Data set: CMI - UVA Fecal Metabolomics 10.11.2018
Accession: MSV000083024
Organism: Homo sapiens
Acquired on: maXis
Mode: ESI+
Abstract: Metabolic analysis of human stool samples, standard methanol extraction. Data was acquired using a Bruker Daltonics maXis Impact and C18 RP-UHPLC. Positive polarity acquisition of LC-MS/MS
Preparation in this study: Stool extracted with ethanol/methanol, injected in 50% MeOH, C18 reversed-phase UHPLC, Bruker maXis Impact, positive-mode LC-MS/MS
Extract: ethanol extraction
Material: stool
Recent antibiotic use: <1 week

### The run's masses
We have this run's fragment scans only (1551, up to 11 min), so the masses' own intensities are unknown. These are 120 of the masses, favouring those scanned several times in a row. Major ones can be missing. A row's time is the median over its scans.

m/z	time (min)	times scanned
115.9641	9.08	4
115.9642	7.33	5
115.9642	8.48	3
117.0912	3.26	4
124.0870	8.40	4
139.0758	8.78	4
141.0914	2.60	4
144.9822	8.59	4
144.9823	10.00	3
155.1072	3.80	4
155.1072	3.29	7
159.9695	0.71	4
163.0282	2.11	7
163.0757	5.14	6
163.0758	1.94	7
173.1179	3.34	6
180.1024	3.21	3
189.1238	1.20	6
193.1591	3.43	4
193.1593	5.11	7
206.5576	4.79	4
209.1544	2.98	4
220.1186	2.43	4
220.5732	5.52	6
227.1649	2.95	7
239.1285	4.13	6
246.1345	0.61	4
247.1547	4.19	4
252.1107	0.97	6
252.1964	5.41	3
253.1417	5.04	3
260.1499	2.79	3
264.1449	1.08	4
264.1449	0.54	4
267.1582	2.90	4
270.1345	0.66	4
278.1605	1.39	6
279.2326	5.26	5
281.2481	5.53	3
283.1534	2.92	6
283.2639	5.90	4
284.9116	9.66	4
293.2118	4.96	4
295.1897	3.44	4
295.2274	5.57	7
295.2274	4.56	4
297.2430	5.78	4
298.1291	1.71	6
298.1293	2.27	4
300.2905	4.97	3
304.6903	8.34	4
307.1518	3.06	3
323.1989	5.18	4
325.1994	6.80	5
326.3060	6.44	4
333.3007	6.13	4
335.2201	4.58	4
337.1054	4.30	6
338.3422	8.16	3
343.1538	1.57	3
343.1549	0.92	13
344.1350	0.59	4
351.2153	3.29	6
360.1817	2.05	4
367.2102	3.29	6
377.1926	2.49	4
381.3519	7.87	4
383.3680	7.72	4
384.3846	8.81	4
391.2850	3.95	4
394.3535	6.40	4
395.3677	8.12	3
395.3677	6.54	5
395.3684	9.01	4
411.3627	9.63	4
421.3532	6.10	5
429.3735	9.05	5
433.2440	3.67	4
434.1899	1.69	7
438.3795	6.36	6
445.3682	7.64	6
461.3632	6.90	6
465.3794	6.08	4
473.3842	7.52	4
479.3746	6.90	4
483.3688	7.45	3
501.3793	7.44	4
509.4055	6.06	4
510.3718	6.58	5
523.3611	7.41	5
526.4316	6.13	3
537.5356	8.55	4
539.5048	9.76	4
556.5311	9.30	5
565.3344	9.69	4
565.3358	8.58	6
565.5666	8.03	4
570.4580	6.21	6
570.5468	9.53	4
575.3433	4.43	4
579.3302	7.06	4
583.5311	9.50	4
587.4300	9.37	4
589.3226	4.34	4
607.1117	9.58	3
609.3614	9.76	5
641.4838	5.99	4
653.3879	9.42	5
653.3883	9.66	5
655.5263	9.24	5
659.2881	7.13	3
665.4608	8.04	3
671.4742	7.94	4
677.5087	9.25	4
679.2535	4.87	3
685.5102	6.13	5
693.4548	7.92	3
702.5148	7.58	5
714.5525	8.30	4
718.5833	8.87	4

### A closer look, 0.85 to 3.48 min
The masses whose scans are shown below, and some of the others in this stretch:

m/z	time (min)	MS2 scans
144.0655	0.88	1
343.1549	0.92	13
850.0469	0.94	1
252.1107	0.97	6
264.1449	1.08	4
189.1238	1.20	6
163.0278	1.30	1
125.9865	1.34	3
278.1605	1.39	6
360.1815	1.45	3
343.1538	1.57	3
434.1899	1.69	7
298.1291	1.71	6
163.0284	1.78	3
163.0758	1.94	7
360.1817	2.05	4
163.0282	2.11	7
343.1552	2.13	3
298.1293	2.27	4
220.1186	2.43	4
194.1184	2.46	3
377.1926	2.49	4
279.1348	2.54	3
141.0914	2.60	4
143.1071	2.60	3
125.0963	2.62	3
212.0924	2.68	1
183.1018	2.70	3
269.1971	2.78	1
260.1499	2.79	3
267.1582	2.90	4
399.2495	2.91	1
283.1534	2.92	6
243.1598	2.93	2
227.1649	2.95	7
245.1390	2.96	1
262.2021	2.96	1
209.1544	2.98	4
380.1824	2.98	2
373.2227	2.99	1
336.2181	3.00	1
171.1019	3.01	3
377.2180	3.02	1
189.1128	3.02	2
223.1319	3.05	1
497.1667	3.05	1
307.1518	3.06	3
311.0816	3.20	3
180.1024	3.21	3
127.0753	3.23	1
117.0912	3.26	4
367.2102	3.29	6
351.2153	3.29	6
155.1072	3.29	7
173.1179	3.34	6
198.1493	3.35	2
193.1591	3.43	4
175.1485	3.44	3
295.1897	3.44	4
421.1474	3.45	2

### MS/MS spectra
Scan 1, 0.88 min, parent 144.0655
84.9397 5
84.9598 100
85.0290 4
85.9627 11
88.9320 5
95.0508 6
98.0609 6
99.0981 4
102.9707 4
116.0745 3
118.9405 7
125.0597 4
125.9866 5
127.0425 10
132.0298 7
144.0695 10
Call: Ion formula probably C6H10NO3+. Much of the strong signal is not assigned to this ion.

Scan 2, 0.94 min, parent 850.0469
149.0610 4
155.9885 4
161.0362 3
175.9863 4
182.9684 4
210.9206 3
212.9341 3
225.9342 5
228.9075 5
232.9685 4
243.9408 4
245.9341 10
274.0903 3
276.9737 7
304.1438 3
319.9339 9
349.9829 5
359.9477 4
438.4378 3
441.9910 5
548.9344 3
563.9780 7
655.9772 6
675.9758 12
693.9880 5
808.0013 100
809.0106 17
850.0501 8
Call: Ion formula probably C36H25KN7O10S3+. Estimated probability 0.58. Class: Naphthalenes.
Assigned peaks:
  m/z 808.0013 C33H19KN7O10S3+ loss of C3H6
  m/z 809.0106 C33H20KN7O10S3+•
  m/z 850.0501 C36H25KN7O10S3+ precursor

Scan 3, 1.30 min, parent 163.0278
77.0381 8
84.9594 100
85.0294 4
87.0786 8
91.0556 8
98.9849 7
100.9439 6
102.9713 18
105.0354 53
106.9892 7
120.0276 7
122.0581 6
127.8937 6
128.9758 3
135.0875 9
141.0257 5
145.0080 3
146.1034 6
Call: Likely inorganic or metal-containing ion. Estimated probability 0.80.

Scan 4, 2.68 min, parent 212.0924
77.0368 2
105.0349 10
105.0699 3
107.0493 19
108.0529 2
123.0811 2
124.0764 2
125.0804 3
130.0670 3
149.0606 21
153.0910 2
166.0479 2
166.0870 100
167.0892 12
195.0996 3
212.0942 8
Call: Likely formula C10H13NO4 ([M+H]+, ion C10H14NO4+). Estimated probability 0.83. Class: Carboxylic acids and derivatives.
Assigned peaks:
  m/z 107.0493 C7H7O+
  m/z 149.0606 C9H9O2+ loss of CH5NO2
  m/z 166.0870 C9H12NO2+ loss of CH2O2
  m/z 212.0942 C10H14NO4+ precursor

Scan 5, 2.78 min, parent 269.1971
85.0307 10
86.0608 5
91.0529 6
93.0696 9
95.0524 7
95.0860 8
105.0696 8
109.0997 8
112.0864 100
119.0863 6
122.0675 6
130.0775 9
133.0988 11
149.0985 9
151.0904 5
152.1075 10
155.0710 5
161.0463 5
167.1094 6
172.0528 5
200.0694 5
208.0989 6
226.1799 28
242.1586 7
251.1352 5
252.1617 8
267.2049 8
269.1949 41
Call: Fragments with one fitting formula: 152.1075 C9H14NO+, 105.0696 C8H9+, 93.0696 C7H9+. Formula: undetermined. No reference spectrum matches.

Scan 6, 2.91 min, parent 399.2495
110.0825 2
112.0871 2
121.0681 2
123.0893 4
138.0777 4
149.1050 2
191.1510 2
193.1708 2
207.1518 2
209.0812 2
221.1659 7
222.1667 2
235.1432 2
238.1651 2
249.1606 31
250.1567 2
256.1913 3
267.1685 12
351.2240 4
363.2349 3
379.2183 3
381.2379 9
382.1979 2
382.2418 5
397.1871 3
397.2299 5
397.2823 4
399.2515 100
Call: Ion formula probably C20H35N2O6+. Estimated probability 0.57.
Assigned peaks:
  m/z 193.1708 C12H21N2+
  m/z 209.0812 C11H13O4+
  m/z 221.1659 C13H21N2O+
  m/z 238.1651 C10H24NO5+
  m/z 249.1606 C14H21N2O2+
  m/z 256.1913 C14H26NO3+
  m/z 381.2379 C20H33N2O5+ loss of H2O
  m/z 399.2515 C20H35N2O6+ precursor

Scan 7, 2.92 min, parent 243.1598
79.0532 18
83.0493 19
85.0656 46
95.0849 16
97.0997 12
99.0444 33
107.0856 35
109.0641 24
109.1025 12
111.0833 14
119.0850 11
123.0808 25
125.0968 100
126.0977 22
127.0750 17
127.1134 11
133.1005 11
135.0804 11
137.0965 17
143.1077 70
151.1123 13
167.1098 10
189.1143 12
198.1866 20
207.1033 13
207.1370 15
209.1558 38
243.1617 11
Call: Likely formula C13H22O4 ([M+H]+, ion C13H23O4+). Estimated probability 0.71.
Assigned peaks:
  m/z 83.0493 C5H7O+
  m/z 85.0656 C5H9O+
  m/z 95.0849 C7H11+
  m/z 99.0444 C5H7O2+
  m/z 107.0856 C8H11+
  m/z 109.0641 C7H9O+
  m/z 119.0850 C9H11+
  m/z 123.0808 C8H11O+
  m/z 125.0968 C8H13O+
  m/z 127.0750 C7H11O2+
  m/z 133.1005 C10H13+
  m/z 137.0965 C9H13O+
  m/z 143.1077 C8H15O2+
  m/z 151.1123 C10H15O+ loss of C3H8O3
  m/z 243.1617 C13H23O4+ precursor

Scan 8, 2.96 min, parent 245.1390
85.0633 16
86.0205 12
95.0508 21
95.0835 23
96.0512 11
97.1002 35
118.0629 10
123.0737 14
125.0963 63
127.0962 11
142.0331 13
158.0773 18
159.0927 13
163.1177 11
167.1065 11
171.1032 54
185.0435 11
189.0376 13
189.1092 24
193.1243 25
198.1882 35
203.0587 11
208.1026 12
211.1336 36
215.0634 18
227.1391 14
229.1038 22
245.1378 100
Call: Composition C12H21O5+; not identified further. A better scan would help confirm this.

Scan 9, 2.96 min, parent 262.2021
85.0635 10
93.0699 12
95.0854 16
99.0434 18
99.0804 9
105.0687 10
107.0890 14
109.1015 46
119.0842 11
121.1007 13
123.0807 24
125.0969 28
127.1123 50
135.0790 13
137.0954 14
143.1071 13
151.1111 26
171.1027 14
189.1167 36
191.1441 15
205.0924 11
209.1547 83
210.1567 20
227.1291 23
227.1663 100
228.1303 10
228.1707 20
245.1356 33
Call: Ion formula probably C13H28NO4+. A better scan would help confirm this. Estimated probability 0.84.
Assigned peaks:
  m/z 93.0699 C7H9+
  m/z 95.0854 C7H11+
  m/z 99.0434 C5H7O2+
  m/z 99.0804 C6H11O+
  m/z 109.1015 C8H13+
  m/z 121.1007 C9H13+
  m/z 123.0807 C8H11O+
  m/z 125.0969 C8H13O+
  m/z 127.1123 C8H15O+
  m/z 137.0954 C9H13O+
  m/z 143.1071 C8H15O2+
  m/z 151.1111 C10H15O+
  m/z 191.1441 C13H19O+
  m/z 209.1547 C13H21O2+ loss of 2 H2O + NH3

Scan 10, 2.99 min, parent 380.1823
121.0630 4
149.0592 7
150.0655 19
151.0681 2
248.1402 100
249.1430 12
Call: Likely CCCCCC(=O)Cc1cnc2ccn(C3OC(CO)C(O)C3O)c(=O)n12 (C18H25N3O6, [M+H]+). Estimated probability 0.76.
Assigned peaks:
  m/z 149.0592 C9H9O2+
  m/z 150.0655 C7H8N3O+
  m/z 248.1402 C13H18N3O2+ (*n1ccc2ncc(CC(=O)CCCCC)n2c1=O)
Structure candidates for C18H25N3O6 [M+H]+, most likely first:
  CCCCCC(=O)Cc1cnc2ccn(C3OC(CO)C(O)C3O)c(=O)n12 (0.76)
  none of these (0.24)

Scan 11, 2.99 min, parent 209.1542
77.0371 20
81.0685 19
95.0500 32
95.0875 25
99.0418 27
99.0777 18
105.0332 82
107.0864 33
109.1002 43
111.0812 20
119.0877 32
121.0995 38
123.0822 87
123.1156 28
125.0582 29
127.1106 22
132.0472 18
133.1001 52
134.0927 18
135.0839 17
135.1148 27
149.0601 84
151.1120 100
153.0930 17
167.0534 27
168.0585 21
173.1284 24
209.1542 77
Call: Composition C13H21O2+; not identified further.

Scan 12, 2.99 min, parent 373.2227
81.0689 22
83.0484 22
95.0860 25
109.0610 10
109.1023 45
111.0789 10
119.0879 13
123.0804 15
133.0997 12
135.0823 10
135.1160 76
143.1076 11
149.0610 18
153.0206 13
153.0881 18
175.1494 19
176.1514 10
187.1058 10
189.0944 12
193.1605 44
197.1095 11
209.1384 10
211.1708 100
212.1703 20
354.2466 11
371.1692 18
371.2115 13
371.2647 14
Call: Likely formula C19H32O7 ([M+H]+, ion C19H33O7+).

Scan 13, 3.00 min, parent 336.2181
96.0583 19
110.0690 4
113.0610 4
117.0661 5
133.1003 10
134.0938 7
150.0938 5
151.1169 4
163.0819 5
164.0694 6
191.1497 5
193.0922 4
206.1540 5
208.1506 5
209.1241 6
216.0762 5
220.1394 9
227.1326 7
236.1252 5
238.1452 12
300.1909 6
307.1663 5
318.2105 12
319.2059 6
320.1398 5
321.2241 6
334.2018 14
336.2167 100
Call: Fragments with one fitting formula: 117.0661 C4H9N2O2+. Formula: undetermined. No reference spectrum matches.

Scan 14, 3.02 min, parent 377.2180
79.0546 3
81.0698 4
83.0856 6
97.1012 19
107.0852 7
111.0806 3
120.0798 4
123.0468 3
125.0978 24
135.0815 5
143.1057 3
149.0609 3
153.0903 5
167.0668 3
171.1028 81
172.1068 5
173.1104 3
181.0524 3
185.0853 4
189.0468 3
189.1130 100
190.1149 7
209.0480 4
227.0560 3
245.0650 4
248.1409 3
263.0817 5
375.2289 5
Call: Composition C18H33O8+; not identified further. Estimated probability 0.90. Class: Fatty Acyls. Another ion of the same compound would help confirm this.
Assigned peaks:
  m/z 81.0698 C6H9+
  m/z 83.0856 C6H11+
  m/z 97.1012 C7H13+
  m/z 107.0852 C8H11+
  m/z 135.0815 C9H11O+
  m/z 153.0903 C9H13O2+
  m/z 189.1130 C9H17O4+

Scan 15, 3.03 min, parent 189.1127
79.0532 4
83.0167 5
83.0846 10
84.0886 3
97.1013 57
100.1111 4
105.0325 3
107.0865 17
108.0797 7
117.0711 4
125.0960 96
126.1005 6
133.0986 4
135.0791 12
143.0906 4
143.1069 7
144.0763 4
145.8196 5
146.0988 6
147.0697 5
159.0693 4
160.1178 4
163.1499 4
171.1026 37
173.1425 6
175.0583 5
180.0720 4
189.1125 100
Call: Tentatively Azelaic acid, O=C(O)CCCCCCCC(=O)O (C9H16O4, [M+H]+). A better scan would help confirm this. Estimated probability 0.64.
Assigned peaks:
  m/z 97.1013 C7H13+ loss of C2H4O4
  m/z 107.0865 C8H11+
  m/z 125.0960 C8H13O+ loss of CH2O2 + H2O
  m/z 143.1069 C8H15O2+ loss of CH2O2
  m/z 171.1026 C9H15O3+ loss of H2O
  m/z 189.1125 C9H17O4+ precursor
Structure candidates for C9H16O4 [M+H]+, most likely first:
  Azelaic acid, O=C(O)CCCCCCCC(=O)O (0.64)
  none of these (0.36)

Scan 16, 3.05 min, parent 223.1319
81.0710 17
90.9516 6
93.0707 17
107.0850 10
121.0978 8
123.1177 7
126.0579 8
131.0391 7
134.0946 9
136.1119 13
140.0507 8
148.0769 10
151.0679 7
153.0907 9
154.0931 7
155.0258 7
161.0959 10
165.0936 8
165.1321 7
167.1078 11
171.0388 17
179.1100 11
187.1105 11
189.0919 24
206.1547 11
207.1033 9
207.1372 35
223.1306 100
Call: Losses from the precursor: 2 H2O to 187.1105. Fragments with one fitting formula: 107.0850 C8H11+. Formula: undetermined. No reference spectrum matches.

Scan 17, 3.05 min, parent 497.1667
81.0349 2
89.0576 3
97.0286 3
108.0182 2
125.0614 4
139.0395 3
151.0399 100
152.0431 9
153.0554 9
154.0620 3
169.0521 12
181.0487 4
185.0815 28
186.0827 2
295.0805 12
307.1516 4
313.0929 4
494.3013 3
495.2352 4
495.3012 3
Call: [M+H]+ of C23H28O12; a weak lead is COc1cc(C(=O)OCC2OC(Oc3cc(OC)c(OC)c(OC)c3)C(O)C(O)C2O)ccc1O or something close to it. Estimated probability 0.51. Class: Tannins.
Assigned peaks:
  m/z 151.0399 C8H7O3+
  m/z 153.0554 C8H9O3+
  m/z 185.0815 C9H13O4+
  m/z 295.0805 C14H15O7+
  m/z 313.0929 C14H17O8+

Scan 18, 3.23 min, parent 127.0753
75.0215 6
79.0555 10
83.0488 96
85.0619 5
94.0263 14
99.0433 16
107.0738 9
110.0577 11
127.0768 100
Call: Likely formula C7H10O2 ([M+H]+, ion C7H11O2+). Estimated probability 0.84.
Assigned peaks:
  m/z 83.0488 C5H7O+ loss of C2H4O
  m/z 99.0433 C5H7O2+ loss of C2H4
  m/z 127.0768 C7H11O2+ precursor
Structure candidates for C7H10O2 [M+H]+, most likely first:
  1,4-dioxaspiro[4.4]non-8-ene, C1=CC2(CC1)OCCO2 (0.14)
  none of these (0.86)

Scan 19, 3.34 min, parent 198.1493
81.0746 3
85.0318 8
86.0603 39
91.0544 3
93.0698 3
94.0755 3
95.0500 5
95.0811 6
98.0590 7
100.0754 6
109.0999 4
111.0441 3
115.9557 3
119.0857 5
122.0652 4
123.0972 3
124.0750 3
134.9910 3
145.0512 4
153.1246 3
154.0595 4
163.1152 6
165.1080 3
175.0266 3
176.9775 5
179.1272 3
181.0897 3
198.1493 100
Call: Composition C11H20NO2+; not identified further. Estimated probability 0.99.
Assigned peaks:
  m/z 86.0603 C4H8NO+
  m/z 91.0544 C7H7+
  m/z 93.0698 C7H9+
  m/z 95.0500 C6H7O+
  m/z 100.0754 C5H10NO+ loss of C6H10O
  m/z 111.0441 C6H7O2+ loss of C5H13N
  m/z 119.0857 C9H11+
  m/z 124.0750 C7H10NO+ loss of C4H10O
  m/z 198.1493 C11H20NO2+ precursor

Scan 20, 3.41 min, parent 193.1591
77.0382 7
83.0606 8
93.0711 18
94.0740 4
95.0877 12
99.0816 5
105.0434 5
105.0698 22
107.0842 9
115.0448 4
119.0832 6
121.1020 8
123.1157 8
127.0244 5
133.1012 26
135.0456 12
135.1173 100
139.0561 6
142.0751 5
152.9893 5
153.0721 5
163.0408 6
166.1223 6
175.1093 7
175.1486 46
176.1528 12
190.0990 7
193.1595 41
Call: Composition C13H21O+; not identified further. Estimated probability 1.00.
Assigned peaks:
  m/z 77.0382 C6H5+
  m/z 105.0698 C8H9+ loss of C5H12O
  m/z 121.1020 C9H13+ loss of C4H8O
  m/z 133.1012 C10H13+ loss of C3H8O
  m/z 135.1173 C10H15+ loss of C3H6O
  m/z 175.1486 C13H19+ loss of H2O
  m/z 193.1595 C13H21O+ precursor
Structure candidates for C13H20O [M+H]+, most likely first:
  Ionone, CC(=O)C=CC1C(C)=CCCC1(C)C (0.25)
  beta-ionone, CC(=O)C=CC1=C(C)CCCC1(C)C (0.14)
  pseudoionone, CC(=O)C=CC=C(C)CCC=C(C)C (0.09)
  none of these (0.52)

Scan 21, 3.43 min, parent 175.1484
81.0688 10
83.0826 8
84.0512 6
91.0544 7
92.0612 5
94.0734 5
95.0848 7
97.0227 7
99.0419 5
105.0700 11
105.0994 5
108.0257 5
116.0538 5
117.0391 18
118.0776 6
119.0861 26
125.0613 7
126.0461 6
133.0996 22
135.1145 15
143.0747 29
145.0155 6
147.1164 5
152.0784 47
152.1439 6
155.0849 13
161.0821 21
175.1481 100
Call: Ion formula probably C13H19+. Much of the strong signal is not assigned to this ion.

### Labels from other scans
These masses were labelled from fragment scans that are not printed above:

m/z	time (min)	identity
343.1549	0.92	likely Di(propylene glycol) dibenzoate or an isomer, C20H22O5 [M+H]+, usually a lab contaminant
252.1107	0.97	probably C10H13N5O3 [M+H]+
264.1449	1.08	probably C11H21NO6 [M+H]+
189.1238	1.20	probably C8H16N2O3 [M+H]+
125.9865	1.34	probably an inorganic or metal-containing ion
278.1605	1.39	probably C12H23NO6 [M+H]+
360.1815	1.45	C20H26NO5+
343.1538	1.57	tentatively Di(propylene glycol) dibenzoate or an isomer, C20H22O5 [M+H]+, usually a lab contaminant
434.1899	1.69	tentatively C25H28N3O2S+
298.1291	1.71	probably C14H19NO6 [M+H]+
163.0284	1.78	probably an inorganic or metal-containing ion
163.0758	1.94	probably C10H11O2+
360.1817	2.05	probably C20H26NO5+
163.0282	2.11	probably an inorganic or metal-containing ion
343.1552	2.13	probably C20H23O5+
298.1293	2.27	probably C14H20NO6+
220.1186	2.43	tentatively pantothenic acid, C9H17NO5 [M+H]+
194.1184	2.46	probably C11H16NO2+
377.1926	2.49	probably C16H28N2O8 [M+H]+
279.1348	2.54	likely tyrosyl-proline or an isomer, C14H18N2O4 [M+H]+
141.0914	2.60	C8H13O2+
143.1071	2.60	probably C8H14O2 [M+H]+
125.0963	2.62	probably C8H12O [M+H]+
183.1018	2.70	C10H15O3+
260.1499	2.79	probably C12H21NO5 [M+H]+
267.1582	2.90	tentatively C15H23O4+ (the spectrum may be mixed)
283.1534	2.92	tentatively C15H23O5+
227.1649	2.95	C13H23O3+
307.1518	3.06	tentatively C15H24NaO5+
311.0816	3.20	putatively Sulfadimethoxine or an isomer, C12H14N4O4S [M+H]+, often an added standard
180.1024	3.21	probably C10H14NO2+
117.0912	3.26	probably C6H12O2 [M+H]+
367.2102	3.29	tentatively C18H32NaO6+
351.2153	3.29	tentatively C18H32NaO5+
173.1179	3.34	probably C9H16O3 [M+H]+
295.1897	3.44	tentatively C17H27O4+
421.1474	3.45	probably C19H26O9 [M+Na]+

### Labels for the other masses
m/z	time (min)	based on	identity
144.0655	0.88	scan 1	tentatively C6H10NO3+ (the spectrum may be mixed)
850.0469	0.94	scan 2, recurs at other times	tentatively C36H25KN7O10S3+ (perhaps background, or a peak's tail)
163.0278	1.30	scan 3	probably an inorganic or metal-containing ion
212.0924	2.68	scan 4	probably C10H13NO4 [M+H]+
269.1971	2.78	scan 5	no label
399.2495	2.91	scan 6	tentatively C20H35N2O6+
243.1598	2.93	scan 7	probably C13H22O4 [M+H]+
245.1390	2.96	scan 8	probably C12H21O5+
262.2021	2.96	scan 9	tentatively C13H28NO4+
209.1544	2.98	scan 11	probably C13H21O2+
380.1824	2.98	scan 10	likely CCCCCC(=O)Cc1cnc2ccn(C3OC(CO)C(O)C3O)c(=O)n12, C18H25N3O6 [M+H]+
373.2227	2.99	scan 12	probably C19H32O7 [M+H]+
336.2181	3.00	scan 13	no label
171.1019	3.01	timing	probably [M+H-H2O]+ of the molecule that gives 189.1128 (tentatively Azelaic acid)
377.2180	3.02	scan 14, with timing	probably [2M+H]+ of the molecule that gives 189.1128 (tentatively Azelaic acid)
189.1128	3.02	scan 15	tentatively Azelaic acid, C9H16O4 [M+H]+
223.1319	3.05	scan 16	no label
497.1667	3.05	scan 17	tentatively COc1cc(C(=O)OCC2OC(Oc3cc(OC)c(OC)c(OC)c3)C(O)C(O)C2O)ccc1O or an isomer, C23H28O12 [M+H]+
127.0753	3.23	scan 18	probably C7H10O2 [M+H]+
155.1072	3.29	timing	probably [M+H-H2O]+ of the molecule that gives 173.1179 (C9H16O3)
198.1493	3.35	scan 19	C11H20NO2+
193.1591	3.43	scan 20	C13H21O+
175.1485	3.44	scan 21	tentatively C13H19+ (the spectrum may be mixed)

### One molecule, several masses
- At 3.02 min, 3 masses probably come from one molecule, tentatively Azelaic acid (C9H16O4): 189.1128 [M+H]+, 171.1019 [M+H-H2O]+ and 377.2180 [2M+H]+.
- At 3.34 min, 2 masses probably come from one molecule, C9H16O3: 173.1179 [M+H]+ and 155.1072 [M+H-H2O]+.